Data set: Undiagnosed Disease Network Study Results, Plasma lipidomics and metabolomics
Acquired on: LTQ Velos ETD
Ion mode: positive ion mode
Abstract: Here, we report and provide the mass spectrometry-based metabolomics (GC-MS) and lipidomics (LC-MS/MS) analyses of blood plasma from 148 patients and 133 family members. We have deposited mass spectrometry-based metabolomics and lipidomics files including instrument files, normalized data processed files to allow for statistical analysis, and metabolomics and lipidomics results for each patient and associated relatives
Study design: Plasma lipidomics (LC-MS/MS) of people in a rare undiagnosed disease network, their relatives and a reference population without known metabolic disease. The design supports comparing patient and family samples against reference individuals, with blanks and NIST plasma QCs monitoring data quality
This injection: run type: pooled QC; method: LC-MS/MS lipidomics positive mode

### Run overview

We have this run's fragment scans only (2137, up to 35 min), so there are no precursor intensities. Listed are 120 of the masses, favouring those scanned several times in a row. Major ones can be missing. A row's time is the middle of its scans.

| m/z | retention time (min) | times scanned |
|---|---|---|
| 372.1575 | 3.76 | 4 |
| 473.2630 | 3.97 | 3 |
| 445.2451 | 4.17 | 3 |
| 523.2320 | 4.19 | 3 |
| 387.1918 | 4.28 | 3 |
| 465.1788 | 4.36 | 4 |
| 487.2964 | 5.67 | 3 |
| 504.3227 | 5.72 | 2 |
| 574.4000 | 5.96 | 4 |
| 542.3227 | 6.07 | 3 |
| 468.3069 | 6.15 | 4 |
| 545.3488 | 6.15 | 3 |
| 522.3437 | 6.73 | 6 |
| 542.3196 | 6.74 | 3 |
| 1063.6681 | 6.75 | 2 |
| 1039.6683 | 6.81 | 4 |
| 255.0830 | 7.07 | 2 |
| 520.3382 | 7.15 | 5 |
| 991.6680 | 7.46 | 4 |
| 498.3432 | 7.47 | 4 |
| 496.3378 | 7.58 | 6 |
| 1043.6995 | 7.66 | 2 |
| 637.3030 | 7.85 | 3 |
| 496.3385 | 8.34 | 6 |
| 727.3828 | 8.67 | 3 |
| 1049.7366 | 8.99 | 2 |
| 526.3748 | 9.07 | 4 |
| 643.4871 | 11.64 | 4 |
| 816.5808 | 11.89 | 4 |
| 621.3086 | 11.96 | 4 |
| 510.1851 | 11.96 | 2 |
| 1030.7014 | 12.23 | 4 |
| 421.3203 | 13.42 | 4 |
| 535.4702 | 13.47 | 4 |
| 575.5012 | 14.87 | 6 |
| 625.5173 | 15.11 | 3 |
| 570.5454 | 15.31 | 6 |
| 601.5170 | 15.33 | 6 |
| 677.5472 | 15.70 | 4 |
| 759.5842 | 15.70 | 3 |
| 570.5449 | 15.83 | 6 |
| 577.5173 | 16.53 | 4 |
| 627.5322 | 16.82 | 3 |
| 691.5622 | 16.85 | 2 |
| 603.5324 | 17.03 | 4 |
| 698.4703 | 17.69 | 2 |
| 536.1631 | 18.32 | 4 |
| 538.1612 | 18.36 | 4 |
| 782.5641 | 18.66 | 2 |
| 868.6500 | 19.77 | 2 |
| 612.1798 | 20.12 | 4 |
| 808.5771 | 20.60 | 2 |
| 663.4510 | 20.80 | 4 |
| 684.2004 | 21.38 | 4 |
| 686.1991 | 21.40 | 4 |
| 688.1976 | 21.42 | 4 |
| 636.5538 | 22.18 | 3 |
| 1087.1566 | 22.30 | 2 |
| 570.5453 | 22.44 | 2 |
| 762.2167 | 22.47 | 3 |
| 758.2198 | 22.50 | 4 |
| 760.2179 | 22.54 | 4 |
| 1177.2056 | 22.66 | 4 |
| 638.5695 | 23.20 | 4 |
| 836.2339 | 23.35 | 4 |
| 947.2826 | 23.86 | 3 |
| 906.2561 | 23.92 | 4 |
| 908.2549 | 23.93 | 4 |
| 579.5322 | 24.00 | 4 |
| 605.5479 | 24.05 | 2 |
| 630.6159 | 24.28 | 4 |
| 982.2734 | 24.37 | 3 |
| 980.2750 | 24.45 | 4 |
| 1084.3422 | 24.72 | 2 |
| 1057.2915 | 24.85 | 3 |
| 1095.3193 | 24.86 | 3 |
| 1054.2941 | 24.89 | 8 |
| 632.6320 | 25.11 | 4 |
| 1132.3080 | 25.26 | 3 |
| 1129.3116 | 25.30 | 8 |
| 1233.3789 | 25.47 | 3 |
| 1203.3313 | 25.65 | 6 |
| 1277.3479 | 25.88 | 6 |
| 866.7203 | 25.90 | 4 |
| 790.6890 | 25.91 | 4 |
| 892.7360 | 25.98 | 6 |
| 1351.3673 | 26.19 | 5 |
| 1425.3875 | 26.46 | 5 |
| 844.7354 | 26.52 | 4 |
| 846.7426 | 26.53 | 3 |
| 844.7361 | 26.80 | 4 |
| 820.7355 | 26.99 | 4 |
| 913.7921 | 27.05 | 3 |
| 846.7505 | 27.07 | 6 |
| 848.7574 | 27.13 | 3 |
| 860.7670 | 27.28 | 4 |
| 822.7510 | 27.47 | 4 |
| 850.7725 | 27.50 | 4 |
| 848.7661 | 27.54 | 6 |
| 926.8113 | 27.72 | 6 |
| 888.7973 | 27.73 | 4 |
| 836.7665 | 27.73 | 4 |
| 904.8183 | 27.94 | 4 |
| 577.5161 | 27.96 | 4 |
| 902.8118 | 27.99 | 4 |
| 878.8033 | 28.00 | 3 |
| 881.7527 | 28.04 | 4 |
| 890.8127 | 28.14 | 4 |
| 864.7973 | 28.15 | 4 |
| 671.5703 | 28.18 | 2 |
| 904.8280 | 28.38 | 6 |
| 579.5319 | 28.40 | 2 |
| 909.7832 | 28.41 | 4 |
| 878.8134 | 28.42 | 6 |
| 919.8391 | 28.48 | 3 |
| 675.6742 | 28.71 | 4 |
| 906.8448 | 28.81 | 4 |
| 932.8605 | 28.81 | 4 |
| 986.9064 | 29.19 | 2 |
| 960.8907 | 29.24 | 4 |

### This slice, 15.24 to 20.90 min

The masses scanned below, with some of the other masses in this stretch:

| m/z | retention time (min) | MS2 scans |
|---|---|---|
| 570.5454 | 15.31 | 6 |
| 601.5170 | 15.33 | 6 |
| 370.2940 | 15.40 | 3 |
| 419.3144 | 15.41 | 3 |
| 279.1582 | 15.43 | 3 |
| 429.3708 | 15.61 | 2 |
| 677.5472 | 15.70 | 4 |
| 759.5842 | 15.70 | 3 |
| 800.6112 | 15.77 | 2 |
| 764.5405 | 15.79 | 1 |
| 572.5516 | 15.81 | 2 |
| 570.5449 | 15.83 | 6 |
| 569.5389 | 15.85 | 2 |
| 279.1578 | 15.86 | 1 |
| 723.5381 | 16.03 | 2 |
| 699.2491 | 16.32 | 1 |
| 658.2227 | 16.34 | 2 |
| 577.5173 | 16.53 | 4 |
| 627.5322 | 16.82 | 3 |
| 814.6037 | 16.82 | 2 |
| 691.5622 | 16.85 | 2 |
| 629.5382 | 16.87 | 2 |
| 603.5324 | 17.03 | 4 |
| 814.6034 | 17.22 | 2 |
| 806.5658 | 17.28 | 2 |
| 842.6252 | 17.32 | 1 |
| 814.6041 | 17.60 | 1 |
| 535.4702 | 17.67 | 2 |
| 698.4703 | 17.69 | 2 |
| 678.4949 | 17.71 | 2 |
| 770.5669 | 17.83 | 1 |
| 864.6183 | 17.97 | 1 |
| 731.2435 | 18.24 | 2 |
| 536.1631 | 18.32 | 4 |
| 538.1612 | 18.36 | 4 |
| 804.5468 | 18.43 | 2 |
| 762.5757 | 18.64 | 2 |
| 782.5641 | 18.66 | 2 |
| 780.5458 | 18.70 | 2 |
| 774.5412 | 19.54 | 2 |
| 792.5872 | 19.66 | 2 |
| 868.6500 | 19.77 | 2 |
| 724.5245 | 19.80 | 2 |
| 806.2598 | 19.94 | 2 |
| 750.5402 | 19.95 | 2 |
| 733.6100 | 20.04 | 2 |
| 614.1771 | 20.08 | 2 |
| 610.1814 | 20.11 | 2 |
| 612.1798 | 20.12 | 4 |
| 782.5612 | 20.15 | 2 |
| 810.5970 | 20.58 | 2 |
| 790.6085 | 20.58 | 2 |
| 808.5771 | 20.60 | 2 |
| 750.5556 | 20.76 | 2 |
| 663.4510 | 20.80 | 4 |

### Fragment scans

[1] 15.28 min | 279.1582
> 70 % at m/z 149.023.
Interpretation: Ion C16H23O4+, likely [M+H]+ of C16H22O4; structure open. Class: Benzene and substituted derivatives.
Fragment ions: 149.023 = C8H5O3+
Ranked candidates for C16H22O4 [M+H]+: Dibutyl phthalate, CCCCOC(=O)c1ccccc1C(=O)OCCCC (0.29); Diisobutyl phthalate, CC(C)COC(=O)c1ccccc1C(=O)OCC(C)C (0.06); Octyl hydrogen phthalate, CCCCCCCCOC(=O)c1ccccc1C(=O)O (0.06); not listed (0.59)

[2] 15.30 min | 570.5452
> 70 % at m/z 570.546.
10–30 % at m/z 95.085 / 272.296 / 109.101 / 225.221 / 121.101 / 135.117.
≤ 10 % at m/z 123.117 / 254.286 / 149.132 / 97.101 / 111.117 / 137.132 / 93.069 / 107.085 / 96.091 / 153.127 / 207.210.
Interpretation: Low-mass fragments fit 153.127 C10H17O+, 149.132 C11H17+, 137.132 C10H17+, 135.117 C10H15+, 123.117 C9H15+, 121.101 C9H13+, 111.117 C8H15+, 109.101 C8H13+, 107.085 C8H11+, 97.101 C7H13+, 95.085 C7H11+, 93.069 C7H9+. No formula scored well. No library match.

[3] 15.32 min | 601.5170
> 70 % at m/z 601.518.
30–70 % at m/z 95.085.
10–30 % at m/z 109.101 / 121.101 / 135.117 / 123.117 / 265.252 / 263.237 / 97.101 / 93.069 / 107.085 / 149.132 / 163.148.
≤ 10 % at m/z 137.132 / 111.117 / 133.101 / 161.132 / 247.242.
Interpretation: Ion C39H69O4+, likely [M+H-H2O]+ of C39H70O5; structure open.
Fragment ions: 93.069 = C7H9+; 95.085 = C7H11+; 97.101 = C7H13+; 107.085 = C8H11+; 109.101 = C8H13+; 111.117 = C8H15+; 121.101 = C9H13+; 123.117 = C9H15+; 133.101 = C10H13+; 135.117 = C10H15+; 137.132 = C10H17+; 149.132 = C11H17+; 161.132 = C12H17+; 163.148 = C12H19+; 247.242 = C18H31+; 263.237 = C18H31O+; 265.252 = C18H33O+; 601.518 = C39H69O4+ (precursor)

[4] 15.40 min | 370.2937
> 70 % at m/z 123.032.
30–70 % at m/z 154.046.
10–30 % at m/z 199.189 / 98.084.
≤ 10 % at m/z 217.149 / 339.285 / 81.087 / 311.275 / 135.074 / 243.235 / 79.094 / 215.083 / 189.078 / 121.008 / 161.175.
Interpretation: Best ion formula, uncertain: C21H40NO4+. This scan alone may not settle the call.

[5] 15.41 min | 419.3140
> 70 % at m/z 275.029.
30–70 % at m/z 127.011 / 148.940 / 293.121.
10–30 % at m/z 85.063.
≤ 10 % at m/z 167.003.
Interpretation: Best ion formula, uncertain: C26H43O4+. This scan alone may not settle the call. Much of the strong signal is not assigned to this ion.

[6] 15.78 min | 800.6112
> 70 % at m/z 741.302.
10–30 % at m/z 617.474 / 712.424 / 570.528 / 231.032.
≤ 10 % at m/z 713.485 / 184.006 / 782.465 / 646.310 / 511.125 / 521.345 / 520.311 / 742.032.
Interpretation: Best ion formula, uncertain: C45H87NO8P+. This scan alone may not settle the call. Much of the strong signal is not assigned to this ion.

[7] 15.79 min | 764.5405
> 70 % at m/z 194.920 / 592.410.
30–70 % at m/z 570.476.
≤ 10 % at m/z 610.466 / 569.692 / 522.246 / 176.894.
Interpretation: Best ion formula, uncertain: C40H79NO10P+.
Fragment ions: 610.466 = C35H64NO7+

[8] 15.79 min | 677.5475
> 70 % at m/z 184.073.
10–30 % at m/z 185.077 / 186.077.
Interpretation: Best ion formula, uncertain: C37H76N2O6P+. What was isolated is the M+2 isotope of that ion.

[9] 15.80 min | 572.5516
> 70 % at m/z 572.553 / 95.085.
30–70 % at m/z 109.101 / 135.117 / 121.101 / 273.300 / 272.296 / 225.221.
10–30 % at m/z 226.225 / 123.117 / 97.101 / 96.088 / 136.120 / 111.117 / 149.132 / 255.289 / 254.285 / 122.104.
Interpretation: Low-mass fragments fit 149.132 C11H17+, 135.117 C10H15+, 123.117 C9H15+, 121.101 C9H13+, 111.117 C8H15+, 109.101 C8H13+, 97.101 C7H13+, 95.085 C7H11+. No formula scored well. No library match.

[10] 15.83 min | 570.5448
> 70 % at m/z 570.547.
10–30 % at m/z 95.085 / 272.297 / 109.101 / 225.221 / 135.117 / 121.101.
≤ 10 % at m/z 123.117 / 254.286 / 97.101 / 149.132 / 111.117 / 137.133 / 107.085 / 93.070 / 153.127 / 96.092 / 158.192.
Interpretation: Low-mass fragments fit 153.127 C10H17O+, 149.132 C11H17+, 137.133 C10H17+, 135.117 C10H15+, 123.117 C9H15+, 121.101 C9H13+, 111.117 C8H15+, 109.101 C8H13+, 107.085 C8H11+, 97.101 C7H13+, 95.085 C7H11+, 93.070 C7H9+. No formula scored well. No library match.

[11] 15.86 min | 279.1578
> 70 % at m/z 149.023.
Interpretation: Ion C16H23O4+, likely [M+H]+ of C16H22O4; structure open.
Fragment ions: 149.023 = C8H5O3+
Ranked candidates for C16H22O4 [M+H]+: Dibutyl phthalate, CCCCOC(=O)c1ccccc1C(=O)OCCCC (0.27); Octyl hydrogen phthalate, CCCCCCCCOC(=O)c1ccccc1C(=O)O (0.07); Diisobutyl phthalate, CC(C)COC(=O)c1ccccc1C(=O)OCC(C)C (0.07); not listed (0.59)

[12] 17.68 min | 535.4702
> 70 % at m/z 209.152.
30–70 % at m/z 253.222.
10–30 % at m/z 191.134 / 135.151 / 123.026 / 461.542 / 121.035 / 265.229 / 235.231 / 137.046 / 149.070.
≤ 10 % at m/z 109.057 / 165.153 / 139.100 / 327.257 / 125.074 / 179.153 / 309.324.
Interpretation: Composition C34H63O4+; not identified further. This scan alone may not settle the call.

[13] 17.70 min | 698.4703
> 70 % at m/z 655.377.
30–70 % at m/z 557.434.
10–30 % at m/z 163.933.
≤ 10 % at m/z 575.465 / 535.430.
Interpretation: Composition C36H70NNaO8P+; not identified further. This scan alone may not settle the call. Much of the strong signal is not assigned to this ion.

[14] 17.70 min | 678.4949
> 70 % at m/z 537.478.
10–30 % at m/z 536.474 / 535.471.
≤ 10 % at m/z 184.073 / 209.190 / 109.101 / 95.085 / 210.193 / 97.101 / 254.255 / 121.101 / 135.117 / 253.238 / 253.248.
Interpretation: Best ion formula, uncertain: C36H71NO8P+. What was isolated is the M+2 isotope of that ion.

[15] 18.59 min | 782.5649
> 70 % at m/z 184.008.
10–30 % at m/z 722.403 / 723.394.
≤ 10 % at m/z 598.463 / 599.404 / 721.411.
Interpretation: Best ion formula, uncertain: C44H81NO8P+.

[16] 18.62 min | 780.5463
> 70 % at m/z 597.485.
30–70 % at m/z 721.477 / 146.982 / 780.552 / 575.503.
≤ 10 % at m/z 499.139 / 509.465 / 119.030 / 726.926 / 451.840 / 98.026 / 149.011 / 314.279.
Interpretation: Ion C42H80NNaO8P+, likely [M+Na]+ of C42H80NO8P; structure open. Class: Glycerophospholipids.
Fragment ions: 146.982 = C2H5NaO4P+; 721.477 = C39H71NaO8P+; 780.552 = C42H80NNaO8P+ (precursor)

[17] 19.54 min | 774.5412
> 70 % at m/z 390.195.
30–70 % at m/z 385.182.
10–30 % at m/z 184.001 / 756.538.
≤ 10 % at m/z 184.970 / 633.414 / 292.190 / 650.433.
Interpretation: Composition C45H77NO7P+; not identified further. This scan alone may not settle the call.
Fragment ions: 184.001 = C3H7NO6P+

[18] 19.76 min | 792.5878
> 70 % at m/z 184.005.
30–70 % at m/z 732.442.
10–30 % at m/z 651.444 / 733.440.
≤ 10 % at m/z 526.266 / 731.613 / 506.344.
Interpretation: Best ion formula, uncertain: C46H83NO7P+. This scan alone may not settle the call. Much of the strong signal is not assigned to this ion.

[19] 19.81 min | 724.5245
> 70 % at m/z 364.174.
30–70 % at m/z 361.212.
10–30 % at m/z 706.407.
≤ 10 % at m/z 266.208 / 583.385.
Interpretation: Composition C41H75NO7P+; not identified further. This scan alone may not settle the call.

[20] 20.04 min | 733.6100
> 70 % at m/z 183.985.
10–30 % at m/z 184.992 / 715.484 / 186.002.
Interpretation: Best ion formula, uncertain: C41H84N2O6P+. What was isolated is the M+2 isotope of that ion.

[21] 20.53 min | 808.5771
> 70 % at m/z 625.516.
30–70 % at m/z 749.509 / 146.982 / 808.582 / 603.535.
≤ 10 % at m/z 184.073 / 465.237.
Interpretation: Best ion formula, uncertain: C44H84NNaO8P+. Class: Glycerophospholipids.
Fragment ions: 146.982 = C2H5NaO4P+; 603.535 = C39H71O4+; 749.509 = C41H75NaO8P+; 808.582 = C44H84NNaO8P+ (precursor)

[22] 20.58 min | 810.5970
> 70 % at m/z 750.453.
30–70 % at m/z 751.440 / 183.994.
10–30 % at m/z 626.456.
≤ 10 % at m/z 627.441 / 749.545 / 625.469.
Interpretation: Best ion formula, uncertain: C46H85NO8P+. Much of the strong signal is not assigned to this ion.

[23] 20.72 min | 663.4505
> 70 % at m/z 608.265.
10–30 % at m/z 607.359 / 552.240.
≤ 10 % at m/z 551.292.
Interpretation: Composition C42H64O4P+; not identified further. This scan alone may not settle the call. Much of the strong signal is not assigned to this ion.

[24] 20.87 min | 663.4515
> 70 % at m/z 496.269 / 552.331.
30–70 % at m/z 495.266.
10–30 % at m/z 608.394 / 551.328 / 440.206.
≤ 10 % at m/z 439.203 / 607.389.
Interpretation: [M+H]+ of C42H63O4P, probably Tris(2,4-di-tert-butylphenyl)phosphate, CC(C)(C)c1ccc(OP(=O)(Oc2ccc(C(C)(C)C)cc2C(C)(C)C)Oc2ccc(C(C)(C)C)cc2C(C)(C)C)c(C(C)(C)C)c1.

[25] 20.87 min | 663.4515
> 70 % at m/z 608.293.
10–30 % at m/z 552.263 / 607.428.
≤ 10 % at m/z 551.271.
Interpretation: Composition C42H64O4P+; not identified further. This scan alone may not settle the call. Much of the strong signal is not assigned to this ion.

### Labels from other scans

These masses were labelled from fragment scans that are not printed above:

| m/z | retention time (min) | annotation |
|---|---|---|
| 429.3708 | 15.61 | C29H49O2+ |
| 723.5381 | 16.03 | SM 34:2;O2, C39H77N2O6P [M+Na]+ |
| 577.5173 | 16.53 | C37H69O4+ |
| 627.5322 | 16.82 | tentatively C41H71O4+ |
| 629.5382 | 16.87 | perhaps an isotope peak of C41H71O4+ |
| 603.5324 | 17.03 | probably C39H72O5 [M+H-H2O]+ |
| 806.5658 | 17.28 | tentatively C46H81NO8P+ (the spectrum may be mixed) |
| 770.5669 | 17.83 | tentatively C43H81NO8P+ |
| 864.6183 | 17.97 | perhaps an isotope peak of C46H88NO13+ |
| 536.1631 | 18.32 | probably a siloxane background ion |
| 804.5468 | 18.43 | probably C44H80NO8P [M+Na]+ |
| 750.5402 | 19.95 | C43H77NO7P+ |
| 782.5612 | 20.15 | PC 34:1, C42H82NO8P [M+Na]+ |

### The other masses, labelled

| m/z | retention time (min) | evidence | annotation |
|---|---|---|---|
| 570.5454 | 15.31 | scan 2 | not assigned |
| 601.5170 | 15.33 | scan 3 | probably C39H70O5 [M+H-H2O]+ |
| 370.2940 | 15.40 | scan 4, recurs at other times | tentatively C21H40NO4+ (perhaps background, or a peak's tail) |
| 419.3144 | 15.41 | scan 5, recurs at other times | tentatively C26H43O4+ (the spectrum may be mixed) (perhaps background, or a peak's tail) |
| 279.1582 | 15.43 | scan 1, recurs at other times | probably C16H22O4 [M+H]+ (perhaps background, or a peak's tail) |
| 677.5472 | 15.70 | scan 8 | perhaps an isotope peak of C37H76N2O6P+ |
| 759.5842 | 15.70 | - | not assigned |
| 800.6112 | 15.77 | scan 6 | tentatively C45H87NO8P+ (the spectrum may be mixed) |
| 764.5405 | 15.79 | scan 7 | tentatively C40H79NO10P+ |
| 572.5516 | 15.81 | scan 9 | not assigned |
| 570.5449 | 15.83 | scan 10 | not assigned |
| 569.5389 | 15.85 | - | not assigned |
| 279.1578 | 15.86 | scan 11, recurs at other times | probably C16H22O4 [M+H]+ (perhaps background, or a peak's tail) |
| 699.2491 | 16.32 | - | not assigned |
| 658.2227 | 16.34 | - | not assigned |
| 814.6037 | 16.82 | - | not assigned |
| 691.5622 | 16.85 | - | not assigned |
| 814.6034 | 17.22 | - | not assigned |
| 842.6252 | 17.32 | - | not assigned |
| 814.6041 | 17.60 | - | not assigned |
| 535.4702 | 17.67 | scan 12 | probably C34H63O4+ |
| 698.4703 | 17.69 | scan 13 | probably C36H70NNaO8P+ (the spectrum may be mixed) |
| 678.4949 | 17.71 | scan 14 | perhaps an isotope peak of C36H71NO8P+ |
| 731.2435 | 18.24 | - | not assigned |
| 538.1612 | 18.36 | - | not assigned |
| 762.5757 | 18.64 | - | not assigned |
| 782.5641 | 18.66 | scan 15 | tentatively C44H81NO8P+ |
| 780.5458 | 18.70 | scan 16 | probably C42H80NO8P [M+Na]+ |
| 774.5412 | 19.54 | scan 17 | probably C45H77NO7P+ |
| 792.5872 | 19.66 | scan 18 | tentatively C46H83NO7P+ (the spectrum may be mixed) |
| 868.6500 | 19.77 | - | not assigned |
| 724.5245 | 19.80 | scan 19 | probably C41H75NO7P+ |
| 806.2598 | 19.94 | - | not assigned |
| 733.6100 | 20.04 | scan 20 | perhaps an isotope peak of C41H84N2O6P+ |
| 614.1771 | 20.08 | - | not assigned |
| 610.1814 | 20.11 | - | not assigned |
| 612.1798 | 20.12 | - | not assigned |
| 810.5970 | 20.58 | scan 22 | tentatively C46H85NO8P+ (the spectrum may be mixed) |
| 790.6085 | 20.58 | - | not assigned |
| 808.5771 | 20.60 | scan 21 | tentatively C44H84NNaO8P+ |
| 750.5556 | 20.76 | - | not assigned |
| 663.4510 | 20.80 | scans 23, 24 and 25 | likely Tris(2,4-di-tert-butylphenyl)phosphate, C42H63O4P [M+H]+, usually a lab contaminant |